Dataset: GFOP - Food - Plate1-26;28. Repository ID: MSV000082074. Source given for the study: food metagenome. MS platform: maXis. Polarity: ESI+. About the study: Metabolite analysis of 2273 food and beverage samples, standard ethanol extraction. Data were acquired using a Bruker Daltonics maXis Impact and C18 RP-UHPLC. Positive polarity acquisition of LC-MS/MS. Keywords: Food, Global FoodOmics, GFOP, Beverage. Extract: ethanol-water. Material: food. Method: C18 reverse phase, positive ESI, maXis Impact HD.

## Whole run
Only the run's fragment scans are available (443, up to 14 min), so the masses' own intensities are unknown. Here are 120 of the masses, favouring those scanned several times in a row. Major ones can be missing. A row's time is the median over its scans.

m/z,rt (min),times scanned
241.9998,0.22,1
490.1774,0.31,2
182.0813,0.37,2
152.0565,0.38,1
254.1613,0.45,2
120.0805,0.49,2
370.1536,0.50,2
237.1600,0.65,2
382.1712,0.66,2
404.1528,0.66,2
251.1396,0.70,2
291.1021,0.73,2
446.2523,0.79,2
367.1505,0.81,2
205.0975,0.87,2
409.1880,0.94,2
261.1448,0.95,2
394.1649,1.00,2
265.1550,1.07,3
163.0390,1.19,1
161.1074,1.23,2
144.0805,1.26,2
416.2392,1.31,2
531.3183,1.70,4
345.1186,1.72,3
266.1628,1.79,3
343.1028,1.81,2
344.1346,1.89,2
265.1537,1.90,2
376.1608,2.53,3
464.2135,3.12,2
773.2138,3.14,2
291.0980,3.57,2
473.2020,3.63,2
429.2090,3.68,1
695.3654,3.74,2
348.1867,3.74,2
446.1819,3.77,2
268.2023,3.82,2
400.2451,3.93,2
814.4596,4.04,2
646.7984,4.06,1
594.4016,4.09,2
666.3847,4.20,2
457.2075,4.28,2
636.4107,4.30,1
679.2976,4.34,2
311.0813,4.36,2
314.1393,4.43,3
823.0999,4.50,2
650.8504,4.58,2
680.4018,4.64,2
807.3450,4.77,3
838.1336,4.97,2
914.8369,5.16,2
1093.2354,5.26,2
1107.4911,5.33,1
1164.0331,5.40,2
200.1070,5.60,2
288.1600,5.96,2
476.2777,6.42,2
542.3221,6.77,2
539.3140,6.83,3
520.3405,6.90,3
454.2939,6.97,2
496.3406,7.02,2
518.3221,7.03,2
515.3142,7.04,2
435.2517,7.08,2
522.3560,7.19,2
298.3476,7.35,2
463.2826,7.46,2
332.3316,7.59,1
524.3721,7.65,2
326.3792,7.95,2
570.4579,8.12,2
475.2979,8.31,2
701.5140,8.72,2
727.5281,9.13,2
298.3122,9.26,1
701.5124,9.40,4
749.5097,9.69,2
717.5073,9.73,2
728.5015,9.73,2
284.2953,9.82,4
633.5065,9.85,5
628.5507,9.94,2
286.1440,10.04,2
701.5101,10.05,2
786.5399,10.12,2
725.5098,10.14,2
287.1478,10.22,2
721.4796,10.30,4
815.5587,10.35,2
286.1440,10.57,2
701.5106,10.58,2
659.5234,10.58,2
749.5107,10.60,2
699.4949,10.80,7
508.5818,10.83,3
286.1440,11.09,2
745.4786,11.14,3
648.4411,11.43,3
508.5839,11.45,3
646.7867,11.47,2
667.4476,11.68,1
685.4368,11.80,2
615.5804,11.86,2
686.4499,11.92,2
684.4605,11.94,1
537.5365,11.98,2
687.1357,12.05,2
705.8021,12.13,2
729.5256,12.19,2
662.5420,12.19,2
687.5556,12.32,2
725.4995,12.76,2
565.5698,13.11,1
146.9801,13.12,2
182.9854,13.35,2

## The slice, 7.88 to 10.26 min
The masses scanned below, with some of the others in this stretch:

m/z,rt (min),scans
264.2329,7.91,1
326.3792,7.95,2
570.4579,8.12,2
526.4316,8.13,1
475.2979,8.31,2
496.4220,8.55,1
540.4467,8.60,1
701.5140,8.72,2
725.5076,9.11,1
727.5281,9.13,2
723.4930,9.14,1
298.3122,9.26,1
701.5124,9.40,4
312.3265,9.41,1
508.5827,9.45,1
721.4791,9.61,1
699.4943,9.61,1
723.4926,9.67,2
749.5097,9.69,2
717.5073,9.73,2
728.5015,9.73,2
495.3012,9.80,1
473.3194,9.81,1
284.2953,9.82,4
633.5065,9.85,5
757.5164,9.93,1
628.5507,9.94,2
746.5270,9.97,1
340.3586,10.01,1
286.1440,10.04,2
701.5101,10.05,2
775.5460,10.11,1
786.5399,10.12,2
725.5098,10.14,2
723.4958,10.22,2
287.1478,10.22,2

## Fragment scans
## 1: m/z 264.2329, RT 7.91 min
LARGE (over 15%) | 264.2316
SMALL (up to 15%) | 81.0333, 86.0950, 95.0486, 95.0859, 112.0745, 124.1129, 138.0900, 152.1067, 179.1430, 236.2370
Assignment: Composition C17H30NO+; not identified further. (p = 1.00).
Peak assignments:
m/z 264.2316 C17H30NO+ precursor
m/z 236.2370 C16H30N+ loss of CO
m/z 179.1430 C12H19O+ loss of C5H11N
m/z 152.1067 C9H14NO+
m/z 95.0859 C7H11+
m/z 95.0486 C6H7O+
m/z 81.0333 C5H5O+

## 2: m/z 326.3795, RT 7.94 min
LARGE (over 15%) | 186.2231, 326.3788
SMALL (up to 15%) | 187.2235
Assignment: Composition C22H48N+; not identified further. A better scan would help confirm this.

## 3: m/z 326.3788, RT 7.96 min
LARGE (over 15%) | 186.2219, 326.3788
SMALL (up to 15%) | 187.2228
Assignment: Likely Didecyl-dimethylammonium, CCCCCCCCCC[N+](C)(C)CCCCCCCCCC or a close isomer (C22H48N, [M]+). (p = 0.80). Likely class: Organonitrogen compounds. A better scan would help confirm this.
Peak assignments:
m/z 326.3788 C22H48N+ precursor
m/z 186.2219 C12H28N+

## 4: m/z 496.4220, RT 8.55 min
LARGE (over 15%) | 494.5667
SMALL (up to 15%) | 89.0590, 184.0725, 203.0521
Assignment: Ion formula probably C26H58NO7+. Some main peaks are unassigned, so the spectrum may be mixed.

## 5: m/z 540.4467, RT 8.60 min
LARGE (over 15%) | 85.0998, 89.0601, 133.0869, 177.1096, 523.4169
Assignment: Ion C28H62NO8+, likely [M+NH4]+ of C28H58O8; structure open.

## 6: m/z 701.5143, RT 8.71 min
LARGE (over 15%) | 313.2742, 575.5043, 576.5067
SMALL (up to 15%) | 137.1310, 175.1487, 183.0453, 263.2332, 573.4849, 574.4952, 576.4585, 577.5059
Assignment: Tentatively 1-palmitoyl-2-linoleoyl-glycero-3-phosphoethanol, CCCCCC=CCC=CCCCCCCCC(=O)OC(COC(=O)CCCCCCCCCCCCCCC)COP(=O)(O)OCC or a related isomer (C39H73O8P, [M+H]+). (p = 0.54).
Peak assignments:
m/z 575.5043 C37H67O4+
m/z 573.4849 C37H65O4+
m/z 313.2742 C19H37O3+
m/z 175.1487 C13H19+

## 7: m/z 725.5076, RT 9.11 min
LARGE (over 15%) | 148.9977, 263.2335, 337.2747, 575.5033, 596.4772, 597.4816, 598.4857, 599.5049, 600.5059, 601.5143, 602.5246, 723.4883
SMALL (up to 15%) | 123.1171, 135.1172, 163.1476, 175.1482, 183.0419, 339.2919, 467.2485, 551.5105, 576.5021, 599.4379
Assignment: Ion formula probably C41H74O8P+.

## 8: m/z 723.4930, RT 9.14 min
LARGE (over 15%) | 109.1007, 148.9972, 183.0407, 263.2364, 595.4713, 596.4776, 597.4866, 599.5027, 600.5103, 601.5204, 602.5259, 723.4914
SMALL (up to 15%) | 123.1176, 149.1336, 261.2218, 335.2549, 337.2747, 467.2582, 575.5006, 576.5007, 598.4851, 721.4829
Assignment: Tentatively CCCCCC=CCC=CCCCCCCCC(=O)OCC(COP(=O)(O)OCC)OC(=O)CCCCCCCCCCCCCCC or a related isomer (C39H73O8P, [M+Na]+). (p = 0.51). Likely class: Glycerophospholipids. This ion alone may not settle the call.
Peak assignments:
m/z 723.4914 C39H73NaO8P+ precursor
m/z 599.5027 C37H68NaO4+
m/z 337.2747 C21H37O3+
m/z 335.2549 C19H36NaO3+
m/z 263.2364 C18H31O+
m/z 261.2218 C18H29O+
m/z 148.9972 C2H7NaO4P+
m/z 123.1176 C9H15+
m/z 109.1007 C8H13+

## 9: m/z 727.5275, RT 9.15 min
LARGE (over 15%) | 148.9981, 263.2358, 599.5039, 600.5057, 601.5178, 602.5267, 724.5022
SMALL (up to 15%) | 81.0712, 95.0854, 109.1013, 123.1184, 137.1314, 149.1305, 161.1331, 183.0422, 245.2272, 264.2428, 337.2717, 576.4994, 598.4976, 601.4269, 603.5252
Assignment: Tentatively CCCCCC=CCC=CCCCCCCCC(=O)OC(COC(=O)CCCCCCCC=CCCCCCCCC)COP(=O)(O)OCC or a related isomer (C41H75O8P, [M+H]+). (p = 0.59).
Peak assignments:
m/z 602.5267 C39H70O4+•
m/z 601.5178 C39H69O4+
m/z 599.5039 C39H67O4+
m/z 598.4976 C39H66O4+•
m/z 337.2717 C21H37O3+
m/z 263.2358 C18H31O+
m/z 245.2272 C18H29+
m/z 183.0422 C5H12O5P+
m/z 161.1331 C12H17+
m/z 137.1314 C10H17+
m/z 109.1013 C8H13+
m/z 95.0854 C7H11+

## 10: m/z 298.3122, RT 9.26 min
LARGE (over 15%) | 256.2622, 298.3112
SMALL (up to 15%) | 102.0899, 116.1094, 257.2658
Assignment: Ion C19H40NO+, likely [M+H]+ of C19H39NO; structure open. (p = 0.90). Likely class: Fatty Acyls. A better scan would help confirm this.
Peak assignments:
m/z 298.3112 C19H40NO+ precursor
m/z 256.2622 C16H34NO+ loss of C3H6

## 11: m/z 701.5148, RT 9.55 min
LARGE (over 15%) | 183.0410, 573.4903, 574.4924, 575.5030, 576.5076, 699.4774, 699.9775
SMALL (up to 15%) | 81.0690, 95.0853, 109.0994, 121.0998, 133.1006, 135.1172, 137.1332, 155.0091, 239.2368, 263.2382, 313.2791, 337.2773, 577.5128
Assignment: Tentatively 1-palmitoyl-2-linoleoyl-glycero-3-phosphoethanol, CCCCCC=CCC=CCCCCCCCC(=O)OC(COC(=O)CCCCCCCCCCCCCCC)COP(=O)(O)OCC or a related isomer (C39H73O8P, [M+H]+). (p = 0.64).
Peak assignments:
m/z 575.5030 C37H67O4+
m/z 574.4924 C37H66O4+•
m/z 239.2368 C16H31O+
m/z 183.0410 C5H12O5P+
m/z 137.1332 C10H17+
m/z 135.1172 C10H15+
m/z 133.1006 C10H13+
m/z 95.0853 C7H11+
m/z 81.0690 C6H9+

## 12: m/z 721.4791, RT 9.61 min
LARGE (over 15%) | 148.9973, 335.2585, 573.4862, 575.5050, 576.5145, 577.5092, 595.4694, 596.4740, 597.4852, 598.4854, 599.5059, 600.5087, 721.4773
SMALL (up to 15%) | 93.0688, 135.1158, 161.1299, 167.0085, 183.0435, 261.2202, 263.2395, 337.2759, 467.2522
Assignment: [M+Na]+ of C39H71O8P: CCC=CCC=CCC=CCCCCCCCC(=O)OC(COC(=O)CCCCCCCCCCCCCCC)COP(=O)(O)OCC, or an isomer much like it. (p = 0.92).
Peak assignments:
m/z 721.4773 C39H71NaO8P+ precursor
m/z 597.4852 C37H66NaO4+
m/z 575.5050 C37H67O4+
m/z 467.2522 C23H41NaO6P+
m/z 335.2585 C21H35O3+
m/z 261.2202 C18H29O+
m/z 183.0435 C12H7O2+
m/z 167.0085 C2H9NaO5P+
m/z 148.9973 C2H7NaO4P+
m/z 135.1158 C10H15+
m/z 93.0688 C7H9+
Ranked candidates for C39H71O8P [M+Na]+:
CCC=CCC=CCC=CCCCCCCCC(=O)OC(COC(=O)CCCCCCCCCCCCCCC)COP(=O)(O)OCC 0.37
CCCC=CCC=CCCCCCCCC(=O)OC(COC(=O)CCCCCCCC=CCCCCCCCC)COP(=O)(O)OCC 0.04
CCC=CCC=CCC=CCCCCCCCCCC(=O)OC(COC(=O)CCCCCCCCCCCCC)COP(=O)(O)OCC 0.03
something else 0.56

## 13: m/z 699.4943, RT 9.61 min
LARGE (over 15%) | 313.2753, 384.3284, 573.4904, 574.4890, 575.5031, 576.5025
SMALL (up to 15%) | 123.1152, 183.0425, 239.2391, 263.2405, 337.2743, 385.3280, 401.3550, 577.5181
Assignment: Elutes with scan 12, and together they fit one molecule, C39H71O8P, as [M+Na]+ there and [M+H]+ here. The ion is then C39H72O8P+.
Peak assignments:
m/z 577.5181 C37H69O4+
m/z 575.5031 C37H67O4+
m/z 337.2743 C21H37O3+

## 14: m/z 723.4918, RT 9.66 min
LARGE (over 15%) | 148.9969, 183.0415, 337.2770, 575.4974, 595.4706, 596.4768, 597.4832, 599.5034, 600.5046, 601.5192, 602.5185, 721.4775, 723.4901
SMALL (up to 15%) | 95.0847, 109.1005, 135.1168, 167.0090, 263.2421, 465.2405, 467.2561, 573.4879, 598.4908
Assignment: Ion formula probably C39H73NaO8P+. This ion alone may not settle the call. (p = 0.55).
Peak assignments:
m/z 723.4901 C39H73NaO8P+ precursor
m/z 599.5034 C37H68NaO4+
m/z 598.4908 C37H67NaO4+•
m/z 573.4879 C37H65O4+
m/z 148.9969 C2H7NaO4P+
m/z 135.1168 C10H15+
m/z 109.1005 C8H13+
m/z 95.0847 C7H11+

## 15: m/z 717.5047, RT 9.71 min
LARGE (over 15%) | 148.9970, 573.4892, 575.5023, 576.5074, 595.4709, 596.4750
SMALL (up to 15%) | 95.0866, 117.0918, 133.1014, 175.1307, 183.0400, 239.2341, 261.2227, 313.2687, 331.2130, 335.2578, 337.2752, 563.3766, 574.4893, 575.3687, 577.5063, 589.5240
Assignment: By mass alone: 133.1014 C10H13+.

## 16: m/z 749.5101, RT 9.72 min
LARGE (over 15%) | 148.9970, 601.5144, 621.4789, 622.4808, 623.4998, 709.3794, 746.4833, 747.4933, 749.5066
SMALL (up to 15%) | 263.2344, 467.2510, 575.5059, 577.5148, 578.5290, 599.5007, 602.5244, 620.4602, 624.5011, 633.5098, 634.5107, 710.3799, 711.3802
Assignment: Ion C41H75NaO8P+, likely [M+Na]+ of C41H75O8P; structure open. (p = 0.94).
Peak assignments:
m/z 749.5066 C41H75NaO8P+ precursor
m/z 601.5144 C37H70NaO4+
m/z 577.5148 C35H70NaO4+
m/z 467.2510 C23H41NaO6P+
m/z 263.2344 C16H32NaO+
m/z 148.9970 C2H7NaO4P+

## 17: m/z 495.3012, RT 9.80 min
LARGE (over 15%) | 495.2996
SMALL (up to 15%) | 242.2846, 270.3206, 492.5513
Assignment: Composition C29H45NaO3P+; not identified further. This ion alone may not settle the call.

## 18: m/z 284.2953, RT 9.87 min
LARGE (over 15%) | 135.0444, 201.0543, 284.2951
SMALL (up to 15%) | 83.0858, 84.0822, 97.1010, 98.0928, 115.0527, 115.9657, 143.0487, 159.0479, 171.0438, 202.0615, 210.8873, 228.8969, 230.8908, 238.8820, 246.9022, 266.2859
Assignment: Composition C18H38NO+; not identified further. A better scan would help confirm this.

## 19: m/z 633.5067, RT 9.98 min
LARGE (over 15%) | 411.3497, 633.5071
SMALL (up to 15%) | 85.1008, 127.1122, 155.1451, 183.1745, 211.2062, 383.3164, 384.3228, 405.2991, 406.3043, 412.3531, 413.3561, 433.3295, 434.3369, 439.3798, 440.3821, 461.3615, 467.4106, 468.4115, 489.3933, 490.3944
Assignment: Composition C37H70NaO6+; not identified further. (p = 0.99).
Peak assignments:
m/z 633.5071 C37H70NaO6+ precursor
m/z 489.3933 C29H54NaO4+
m/z 467.4106 C29H55O4+
m/z 461.3615 C27H50NaO4+
m/z 439.3798 C27H51O4+
m/z 433.3295 C25H46NaO4+
m/z 405.2991 C23H42NaO4+
m/z 383.3164 C23H43O4+
m/z 211.2062 C14H27O+
m/z 183.1745 C12H23O+
m/z 127.1122 C8H15O+
m/z 85.1008 C6H13+

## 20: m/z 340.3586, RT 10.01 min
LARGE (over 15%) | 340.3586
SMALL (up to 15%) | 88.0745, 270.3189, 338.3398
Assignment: Composition C22H46NO+; not identified further. A better scan would help confirm this.

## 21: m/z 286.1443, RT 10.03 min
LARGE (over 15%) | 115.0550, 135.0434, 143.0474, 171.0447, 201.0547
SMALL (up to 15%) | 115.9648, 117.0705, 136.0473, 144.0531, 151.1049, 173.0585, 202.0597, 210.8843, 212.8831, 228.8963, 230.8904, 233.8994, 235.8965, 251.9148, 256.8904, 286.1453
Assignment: Composition C17H20NO3+; not identified further. A better scan would help confirm this. (p = 0.91).
Peak assignments:
m/z 286.1453 C17H20NO3+ precursor
m/z 201.0547 C12H9O3+ loss of C5H11N
m/z 171.0447 C11H7O2+
m/z 135.0434 C8H7O2+
m/z 117.0705 C9H9+
m/z 115.0550 C9H7+

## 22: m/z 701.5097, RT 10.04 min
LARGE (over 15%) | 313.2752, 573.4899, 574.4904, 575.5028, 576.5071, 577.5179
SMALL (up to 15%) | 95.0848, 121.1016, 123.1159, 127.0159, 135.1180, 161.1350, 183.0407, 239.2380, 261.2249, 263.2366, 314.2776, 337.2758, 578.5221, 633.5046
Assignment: Tentatively 1-palmitoyl-2-linoleoyl-glycero-3-phosphoethanol, CCCCCC=CCC=CCCCCCCCC(=O)OC(COC(=O)CCCCCCCCCCCCCCC)COP(=O)(O)OCC or a related isomer (C39H73O8P, [M+H]+). (p = 0.54). Likely class: Glycerophospholipids.
Peak assignments:
m/z 577.5179 C37H69O4+
m/z 575.5028 C37H67O4+
m/z 573.4899 C37H65O4+
m/z 263.2366 C18H31O+
m/z 183.0407 C5H12O5P+
m/z 127.0159 C2H8O4P+
m/z 123.1159 C9H15+
m/z 121.1016 C9H13+
m/z 95.0848 C7H11+

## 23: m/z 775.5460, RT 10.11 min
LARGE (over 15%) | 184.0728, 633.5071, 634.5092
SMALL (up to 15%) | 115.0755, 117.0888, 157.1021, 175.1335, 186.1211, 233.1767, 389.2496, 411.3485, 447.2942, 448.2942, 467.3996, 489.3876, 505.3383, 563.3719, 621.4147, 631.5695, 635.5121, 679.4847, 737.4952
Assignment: Ion formula probably C42H80O10P+. A better scan would help confirm this. (p = 0.73).
Peak assignments:
m/z 633.5071 C39H69O6+
m/z 621.4147 C32H62O9P+
m/z 563.3719 C29H56O8P+
m/z 411.3485 C25H47O4+
m/z 175.1335 C9H19O3+
m/z 115.0755 C6H11O2+

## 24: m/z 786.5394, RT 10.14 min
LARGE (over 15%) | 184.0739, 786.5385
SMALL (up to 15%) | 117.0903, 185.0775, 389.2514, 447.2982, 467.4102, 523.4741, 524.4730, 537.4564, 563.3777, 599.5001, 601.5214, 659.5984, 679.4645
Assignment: Ion C46H77NO7P+, likely [M+H]+ of C46H76NO7P; structure open. A better scan would help confirm this. (p = 0.70).
Peak assignments:
m/z 786.5385 C46H77NO7P+ precursor
m/z 599.5001 C39H67O4+
m/z 467.4102 C29H55O4+
m/z 184.0739 C5H15NO4P+
m/z 117.0903 C6H13O2+

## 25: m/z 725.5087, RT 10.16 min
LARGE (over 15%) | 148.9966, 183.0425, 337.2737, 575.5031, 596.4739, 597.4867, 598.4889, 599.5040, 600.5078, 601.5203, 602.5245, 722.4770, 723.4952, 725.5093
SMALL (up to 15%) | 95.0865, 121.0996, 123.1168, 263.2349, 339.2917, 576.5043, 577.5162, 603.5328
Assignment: Composition C39H75NaO8P+; not identified further.

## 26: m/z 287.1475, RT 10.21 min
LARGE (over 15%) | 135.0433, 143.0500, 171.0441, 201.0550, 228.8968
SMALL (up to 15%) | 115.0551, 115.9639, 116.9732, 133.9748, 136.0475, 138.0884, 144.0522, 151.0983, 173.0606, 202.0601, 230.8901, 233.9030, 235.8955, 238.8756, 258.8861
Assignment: Composition C17H20NO3+; not identified further. The selected precursor is its M+1 isotope peak. (p = 0.95)

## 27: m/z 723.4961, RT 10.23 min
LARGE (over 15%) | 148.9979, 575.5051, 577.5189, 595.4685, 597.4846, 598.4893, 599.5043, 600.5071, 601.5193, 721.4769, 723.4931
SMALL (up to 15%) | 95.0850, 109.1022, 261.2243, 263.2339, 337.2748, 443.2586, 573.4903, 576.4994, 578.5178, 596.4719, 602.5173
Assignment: Tentatively CCCCCC=CCC=CCCCCCCCC(=O)OCC(COP(=O)(O)OCC)OC(=O)CCCCCCCCCCCCCCC or a related isomer (C39H73O8P, [M+Na]+). This ion alone may not settle the call. (p = 0.52).
Peak assignments:
m/z 723.4931 C39H73NaO8P+ precursor
m/z 575.5051 C37H67O4+
m/z 337.2748 C21H37O3+
m/z 263.2339 C16H32NaO+
m/z 148.9979 C2H7NaO4P+
m/z 95.0850 C7H11+

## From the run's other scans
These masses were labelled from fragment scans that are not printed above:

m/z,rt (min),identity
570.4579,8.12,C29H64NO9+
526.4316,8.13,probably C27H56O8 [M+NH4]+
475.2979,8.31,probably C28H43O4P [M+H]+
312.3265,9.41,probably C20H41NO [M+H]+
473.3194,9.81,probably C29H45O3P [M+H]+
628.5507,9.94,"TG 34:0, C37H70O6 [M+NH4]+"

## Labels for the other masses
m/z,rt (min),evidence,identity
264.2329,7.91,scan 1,C17H30NO+
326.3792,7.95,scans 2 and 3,"likely Didecyl-dimethylammonium or an isomer, C22H48N [M]+, usually a lab contaminant"
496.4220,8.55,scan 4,tentatively C26H58NO7+ (the spectrum may be mixed)
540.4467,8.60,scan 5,probably C28H58O8 [M+NH4]+
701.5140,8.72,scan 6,"tentatively 1-palmitoyl-2-linoleoyl-glycero-3-phosphoethanol or an isomer, C39H73O8P [M+H]+"
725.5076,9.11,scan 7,tentatively C41H74O8P+
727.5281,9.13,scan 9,"tentatively CCCCCC=CCC=CCCCCCCCC(=O)OC(COC(=O)CCCCCCCC=CCCCCCCCC)COP(=O)(O)OCC or an isomer, C41H75O8P [M+H]+"
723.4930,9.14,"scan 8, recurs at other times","tentatively CCCCCC=CCC=CCCCCCCCC(=O)OCC(COP(=O)(O)OCC)OC(=O)CCCCCCCCCCCCCCC or an isomer, C39H73O8P [M+Na]+ (perhaps background, or a peak's tail)"
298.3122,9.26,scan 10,probably C19H39NO [M+H]+
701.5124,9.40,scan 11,"tentatively 1-palmitoyl-2-linoleoyl-glycero-3-phosphoethanol or an isomer, C39H73O8P [M+H]+"
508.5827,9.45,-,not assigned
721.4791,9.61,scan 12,"CCC=CCC=CCC=CCCCCCCCC(=O)OC(COC(=O)CCCCCCCCCCCCCCC)COP(=O)(O)OCC or an isomer, C39H71O8P [M+Na]+"
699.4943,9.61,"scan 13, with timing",probably [M+H]+ of the molecule that gives 721.4791 (C39H71O8P)
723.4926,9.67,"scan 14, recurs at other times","tentatively C39H73NaO8P+ (perhaps background, or a peak's tail)"
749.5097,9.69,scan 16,probably C41H75O8P [M+Na]+
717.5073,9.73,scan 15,not assigned
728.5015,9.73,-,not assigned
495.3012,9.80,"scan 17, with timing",probably [M+Na]+ of the molecule that gives 473.3194 (C29H45O3P)
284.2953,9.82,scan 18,probably C18H38NO+
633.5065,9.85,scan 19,C37H70NaO6+
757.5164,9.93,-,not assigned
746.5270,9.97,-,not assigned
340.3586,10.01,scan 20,probably C22H46NO+
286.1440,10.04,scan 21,probably C17H20NO3+
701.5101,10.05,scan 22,"tentatively 1-palmitoyl-2-linoleoyl-glycero-3-phosphoethanol or an isomer, C39H73O8P [M+H]+"
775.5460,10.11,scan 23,tentatively C42H80O10P+
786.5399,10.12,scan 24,probably C46H76NO7P [M+H]+
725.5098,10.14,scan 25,probably C39H75NaO8P+
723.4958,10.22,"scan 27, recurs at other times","tentatively CCCCCC=CCC=CCCCCCCCC(=O)OCC(COP(=O)(O)OCC)OC(=O)CCCCCCCCCCCCCCC or an isomer, C39H73O8P [M+Na]+ (perhaps background, or a peak's tail)"
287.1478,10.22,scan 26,perhaps an isotope peak of C17H20NO3+

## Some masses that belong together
- At 9.61 min, 2 masses probably come from one molecule, CCC=CCC=CCC=CCCCCCCCC(=O)OC(COC(=O)CCCCCCCCCCCCCCC)COP(=O)(O)OCC or an isomer (C39H71O8P): 721.4791 [M+Na]+ and 699.4943 [M+H]+.
- At 9.81 min, 2 masses probably come from one molecule, C29H45O3P: 473.3194 [M+H]+ and 495.3012 [M+Na]+.